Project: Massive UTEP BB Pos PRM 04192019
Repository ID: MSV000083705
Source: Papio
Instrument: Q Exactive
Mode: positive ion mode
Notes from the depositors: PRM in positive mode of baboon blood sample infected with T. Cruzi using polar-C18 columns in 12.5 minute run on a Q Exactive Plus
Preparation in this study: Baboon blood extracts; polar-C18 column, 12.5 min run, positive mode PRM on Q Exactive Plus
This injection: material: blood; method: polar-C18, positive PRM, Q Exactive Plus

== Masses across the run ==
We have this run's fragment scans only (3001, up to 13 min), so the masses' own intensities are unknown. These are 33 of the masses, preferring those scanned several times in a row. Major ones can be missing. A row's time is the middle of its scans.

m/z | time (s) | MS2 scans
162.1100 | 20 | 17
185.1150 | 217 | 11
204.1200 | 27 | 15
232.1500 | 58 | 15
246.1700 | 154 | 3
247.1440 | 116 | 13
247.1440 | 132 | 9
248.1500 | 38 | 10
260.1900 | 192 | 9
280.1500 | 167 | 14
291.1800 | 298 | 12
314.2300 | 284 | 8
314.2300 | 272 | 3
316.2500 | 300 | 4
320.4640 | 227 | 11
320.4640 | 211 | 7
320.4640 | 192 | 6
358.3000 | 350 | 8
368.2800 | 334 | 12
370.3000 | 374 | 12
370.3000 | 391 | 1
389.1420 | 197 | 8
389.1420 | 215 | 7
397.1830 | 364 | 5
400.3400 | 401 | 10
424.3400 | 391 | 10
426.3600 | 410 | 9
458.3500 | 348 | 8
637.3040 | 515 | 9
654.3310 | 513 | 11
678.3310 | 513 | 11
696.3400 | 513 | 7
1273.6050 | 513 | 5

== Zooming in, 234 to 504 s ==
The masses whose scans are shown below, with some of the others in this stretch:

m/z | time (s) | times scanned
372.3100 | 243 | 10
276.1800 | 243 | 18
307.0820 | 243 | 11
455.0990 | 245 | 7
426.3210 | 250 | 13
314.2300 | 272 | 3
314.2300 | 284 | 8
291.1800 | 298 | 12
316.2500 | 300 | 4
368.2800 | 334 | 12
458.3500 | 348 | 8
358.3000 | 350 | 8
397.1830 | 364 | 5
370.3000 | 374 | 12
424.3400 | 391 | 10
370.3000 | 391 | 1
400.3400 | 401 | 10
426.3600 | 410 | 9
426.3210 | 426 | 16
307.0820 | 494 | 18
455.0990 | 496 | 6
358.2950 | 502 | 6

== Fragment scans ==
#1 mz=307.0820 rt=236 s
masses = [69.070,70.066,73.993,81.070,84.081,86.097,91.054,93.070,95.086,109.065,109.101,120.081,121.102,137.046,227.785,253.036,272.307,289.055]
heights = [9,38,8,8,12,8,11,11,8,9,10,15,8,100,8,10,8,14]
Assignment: Tentative composition C16H11N4O3+. The call may need more than this one scan.

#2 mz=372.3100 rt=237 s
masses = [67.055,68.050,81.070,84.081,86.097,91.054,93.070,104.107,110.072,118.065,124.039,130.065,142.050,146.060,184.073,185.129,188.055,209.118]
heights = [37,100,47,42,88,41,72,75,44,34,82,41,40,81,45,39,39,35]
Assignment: Small ions: 142.050 C6H8NO3+, 130.065 C9H8N+, 118.065 C8H8N+, 104.107 C5H14NO+, 93.070 C7H9+, 91.054 C7H7+, 86.097 C5H12N+, 84.081 C5H10N+, 81.070 C6H9+, 68.050 C4H6N+, 67.055 C5H7+. Often a marker: 130.065 (indole methylene), 104.107 (choline), 91.054 (benzyl or tropylium); isomers are possible. No formula scored well. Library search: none.

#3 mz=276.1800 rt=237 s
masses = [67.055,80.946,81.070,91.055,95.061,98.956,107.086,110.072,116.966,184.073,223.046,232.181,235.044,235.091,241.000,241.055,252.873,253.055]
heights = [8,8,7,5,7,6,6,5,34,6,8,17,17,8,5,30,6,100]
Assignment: Small ions: 107.086 C8H11+, 95.061 C5H7N2+, 81.070 C6H9+, 67.055 C5H7+. No formula scored well. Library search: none.

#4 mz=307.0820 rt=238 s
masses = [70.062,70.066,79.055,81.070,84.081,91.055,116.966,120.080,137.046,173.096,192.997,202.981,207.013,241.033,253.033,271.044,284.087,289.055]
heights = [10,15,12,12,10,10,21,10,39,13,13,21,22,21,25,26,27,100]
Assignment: Tentative composition C16H11N4O3+. The call may need more than this one scan.

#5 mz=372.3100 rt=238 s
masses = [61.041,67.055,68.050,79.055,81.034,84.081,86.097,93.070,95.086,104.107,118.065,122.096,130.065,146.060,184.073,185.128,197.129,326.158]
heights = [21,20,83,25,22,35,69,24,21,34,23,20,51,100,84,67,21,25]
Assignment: Small ions: 118.065 C8H8N+, 104.107 C5H14NO+, 95.086 C7H11+, 93.070 C7H9+, 86.097 C5H12N+, 84.081 C5H10N+, 79.055 C6H7+, 68.050 C4H6N+, 67.055 C5H7+. Often a marker: 104.107 (choline), 84.081 (lysine or pipecolate immonium); isomers are possible. No formula scored well. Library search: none.

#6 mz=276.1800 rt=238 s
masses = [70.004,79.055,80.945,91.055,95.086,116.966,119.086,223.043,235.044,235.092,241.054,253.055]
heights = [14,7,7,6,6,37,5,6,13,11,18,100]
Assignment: Small ions: 95.086 C7H11+, 91.055 C7H7+, 79.055 C6H7+. No formula scored well. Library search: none.

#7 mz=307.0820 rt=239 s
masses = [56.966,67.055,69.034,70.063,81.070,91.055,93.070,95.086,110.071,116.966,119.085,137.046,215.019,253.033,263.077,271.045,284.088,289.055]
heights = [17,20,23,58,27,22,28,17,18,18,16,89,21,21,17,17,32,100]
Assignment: Tentative composition C15H15O7+. This scan alone may not settle the call.

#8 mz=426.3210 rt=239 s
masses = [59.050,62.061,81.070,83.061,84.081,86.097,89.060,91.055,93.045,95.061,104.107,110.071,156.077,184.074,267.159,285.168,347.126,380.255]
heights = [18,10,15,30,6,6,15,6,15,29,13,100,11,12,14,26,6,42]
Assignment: Tentative composition C24H44NO5+. The call may need more than this one scan.
Ranked candidates for C24H40O5 [M+NH4]+: cholic acid, CC(CCC(=O)O)C1CCC2C3C(O)CC4CC(O)CCC4(C)C3CC(O)C12C: 0.08; avicholic acid, CC(CCC(=O)O)C1C(O)CC2C3C(O)CC4CC(O)CCC4(C)C3CCC21C: 0.03; something else: 0.89
Peak assignments: m/z 59.050 C3H7O+; m/z 81.070 C6H9+; m/z 91.055 C7H7+; m/z 267.159 C15H23O4+; m/z 285.168 C15H25O5+

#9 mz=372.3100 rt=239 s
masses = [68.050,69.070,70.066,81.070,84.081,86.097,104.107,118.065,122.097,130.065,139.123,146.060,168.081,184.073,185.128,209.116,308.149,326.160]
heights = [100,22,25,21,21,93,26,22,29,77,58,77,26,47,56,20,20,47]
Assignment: Small ions: 122.097 C8H12N+, 118.065 C8H8N+, 104.107 C5H14NO+, 86.097 C5H12N+, 84.081 C5H10N+, 81.070 C6H9+, 70.066 C4H8N+, 69.070 C5H9+, 68.050 C4H6N+. Often a marker: 104.107 (choline), 84.081 (lysine or pipecolate immonium), 70.066 (proline immonium); isomers are possible. Ranked ion formulas (unconfirmed): C21H42NO4+ 0.40. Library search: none.

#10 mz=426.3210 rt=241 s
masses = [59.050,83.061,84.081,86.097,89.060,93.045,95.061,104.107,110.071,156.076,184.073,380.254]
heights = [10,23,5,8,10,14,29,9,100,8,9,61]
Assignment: Small ions: 104.107 C5H14NO+, 95.061 C5H7N2+, 89.060 C4H9O2+, 86.097 C5H12N+, 83.061 C4H7N2+, 59.050 C3H7O+. No formula scored well. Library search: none.

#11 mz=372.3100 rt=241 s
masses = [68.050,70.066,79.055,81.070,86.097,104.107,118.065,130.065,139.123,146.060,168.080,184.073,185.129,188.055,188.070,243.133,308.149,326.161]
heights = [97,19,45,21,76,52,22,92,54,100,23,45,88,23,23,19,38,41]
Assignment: Small ions: 104.107 C5H14NO+, 86.097 C5H12N+, 81.070 C6H9+, 79.055 C6H7+, 70.066 C4H8N+, 68.050 C4H6N+. Often a marker: 104.107 (choline), 70.066 (proline immonium); isomers are possible. Ranked ion formulas (unconfirmed): C21H42NO4+ 0.28. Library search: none.

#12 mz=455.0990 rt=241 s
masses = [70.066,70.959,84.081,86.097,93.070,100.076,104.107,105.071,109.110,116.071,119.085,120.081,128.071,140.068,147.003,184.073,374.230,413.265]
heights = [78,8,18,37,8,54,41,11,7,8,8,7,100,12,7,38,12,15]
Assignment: Small ions: 120.081 C8H10N+, 116.071 C5H10NO2+, 105.071 C8H9+, 104.107 C5H14NO+, 93.070 C7H9+, 86.097 C5H12N+, 84.081 C5H10N+, 70.066 C4H8N+. Often a marker: 104.107 (choline), 84.081 (lysine or pipecolate immonium), 70.066 (proline immonium); isomers are possible. No formula scored well. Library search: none.

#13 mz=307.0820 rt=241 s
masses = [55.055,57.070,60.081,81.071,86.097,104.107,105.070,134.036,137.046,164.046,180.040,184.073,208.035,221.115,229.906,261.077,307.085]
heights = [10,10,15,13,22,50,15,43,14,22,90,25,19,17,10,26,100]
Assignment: Neutral losses: CH2O2 to 261.077. Small ions: 105.070 C8H9+, 104.107 C5H14NO+, 86.097 C5H12N+, 81.071 C6H9+, 60.081 C3H10N+, 57.070 C4H9+, 55.055 C4H7+. Often a marker: 104.107 (choline); isomers are possible. No formula scored well. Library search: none.

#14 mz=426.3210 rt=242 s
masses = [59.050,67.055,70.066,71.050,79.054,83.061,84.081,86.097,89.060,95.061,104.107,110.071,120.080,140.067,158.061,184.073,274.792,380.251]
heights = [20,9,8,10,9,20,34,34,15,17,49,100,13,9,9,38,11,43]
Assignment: Small ions: 104.107 C5H14NO+, 95.061 C5H7N2+, 89.060 C4H9O2+, 86.097 C5H12N+, 84.081 C5H10N+, 83.061 C4H7N2+, 79.054 C6H7+, 70.066 C4H8N+, 67.055 C5H7+, 59.050 C3H7O+. Often a marker: 104.107 (choline), 84.081 (lysine or pipecolate immonium); isomers are possible. No formula scored well. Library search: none.

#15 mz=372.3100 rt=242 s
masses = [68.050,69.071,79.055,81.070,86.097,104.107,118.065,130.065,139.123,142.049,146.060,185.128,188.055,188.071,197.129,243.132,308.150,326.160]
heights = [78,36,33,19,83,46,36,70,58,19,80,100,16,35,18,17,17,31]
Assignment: Composition C21H42NO4+; not identified further. Class: Fatty Acyls. This scan alone may not settle the call.
Peak assignments: m/z 68.050 C4H6N+; m/z 69.071 C5H9+; m/z 79.055 C6H7+; m/z 81.070 C6H9+; m/z 86.097 C5H12N+; m/z 104.107 C5H14NO+; m/z 118.065 C8H8N+; m/z 130.065 C9H8N+; m/z 142.049 C6H8NO3+

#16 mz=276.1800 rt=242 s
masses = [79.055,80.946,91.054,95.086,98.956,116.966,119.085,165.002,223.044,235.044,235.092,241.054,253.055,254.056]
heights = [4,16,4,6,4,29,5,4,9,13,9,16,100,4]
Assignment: Tentative composition C13H26NO5+. The call may need more than this one scan. Some main peaks are unassigned, so the spectrum may be mixed.

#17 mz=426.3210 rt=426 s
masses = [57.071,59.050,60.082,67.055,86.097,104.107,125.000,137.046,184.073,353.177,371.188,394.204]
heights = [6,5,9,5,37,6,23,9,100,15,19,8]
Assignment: Small ions: 104.107 C5H14NO+, 86.097 C5H12N+, 60.082 C3H10N+, 59.050 C3H7O+, 57.071 C4H9+. No formula scored well. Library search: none.

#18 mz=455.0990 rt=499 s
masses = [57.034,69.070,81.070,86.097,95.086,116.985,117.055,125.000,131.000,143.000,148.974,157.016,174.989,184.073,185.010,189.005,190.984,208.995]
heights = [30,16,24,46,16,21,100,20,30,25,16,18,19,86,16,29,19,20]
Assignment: Small ions: 117.055 C5H9O3+, 95.086 C7H11+, 86.097 C5H12N+, 81.070 C6H9+, 69.070 C5H9+, 57.034 C3H5O+. No formula scored well. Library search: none.

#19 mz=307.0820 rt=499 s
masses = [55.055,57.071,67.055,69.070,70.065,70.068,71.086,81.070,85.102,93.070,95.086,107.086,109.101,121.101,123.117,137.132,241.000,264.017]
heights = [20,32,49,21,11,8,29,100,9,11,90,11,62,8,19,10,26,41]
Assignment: Small ions: 121.101 C9H13+, 109.101 C8H13+, 107.086 C8H11+, 95.086 C7H11+, 93.070 C7H9+, 85.102 C6H13+, 81.070 C6H9+, 71.086 C5H11+, 70.065 C4H8N+, 69.070 C5H9+, 67.055 C5H7+, 57.071 C4H9+, 55.055 C4H7+. No formula scored well. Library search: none.

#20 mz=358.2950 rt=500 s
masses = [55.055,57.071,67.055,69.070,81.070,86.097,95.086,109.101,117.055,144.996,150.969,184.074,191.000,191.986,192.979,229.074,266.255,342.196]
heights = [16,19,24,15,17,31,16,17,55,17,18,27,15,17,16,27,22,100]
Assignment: Tentative composition C20H40NO4+. This scan alone may not settle the call.

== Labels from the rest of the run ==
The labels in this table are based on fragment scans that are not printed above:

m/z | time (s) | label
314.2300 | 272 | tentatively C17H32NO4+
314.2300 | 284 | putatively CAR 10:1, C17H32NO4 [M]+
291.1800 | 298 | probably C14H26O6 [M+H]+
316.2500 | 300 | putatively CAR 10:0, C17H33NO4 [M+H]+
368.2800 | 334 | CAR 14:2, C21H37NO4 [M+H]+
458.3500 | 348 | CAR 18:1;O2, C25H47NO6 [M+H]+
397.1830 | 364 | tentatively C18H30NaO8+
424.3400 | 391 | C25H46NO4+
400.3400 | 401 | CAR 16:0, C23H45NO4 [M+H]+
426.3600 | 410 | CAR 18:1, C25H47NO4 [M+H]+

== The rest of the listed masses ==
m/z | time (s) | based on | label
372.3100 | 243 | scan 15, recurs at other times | probably C21H42NO4+ (perhaps background, or a peak's tail)
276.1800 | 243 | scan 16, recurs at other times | tentatively C13H26NO5+ (the spectrum may be mixed) (perhaps background, or a peak's tail)
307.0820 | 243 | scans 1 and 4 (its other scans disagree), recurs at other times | tentatively C16H11N4O3+ (perhaps background, or a peak's tail)
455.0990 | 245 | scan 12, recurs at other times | unlabelled (perhaps background, or a peak's tail)
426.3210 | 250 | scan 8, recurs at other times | tentatively C24H44NO5+ (perhaps background, or a peak's tail)
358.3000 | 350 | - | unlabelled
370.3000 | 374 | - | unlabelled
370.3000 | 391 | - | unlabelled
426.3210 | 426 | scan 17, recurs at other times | unlabelled (perhaps background, or a peak's tail)
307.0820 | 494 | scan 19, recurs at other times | unlabelled (perhaps background, or a peak's tail)
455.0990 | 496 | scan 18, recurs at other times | unlabelled (perhaps background, or a peak's tail)
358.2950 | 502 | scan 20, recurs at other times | tentatively C20H40NO4+ (perhaps background, or a peak's tail)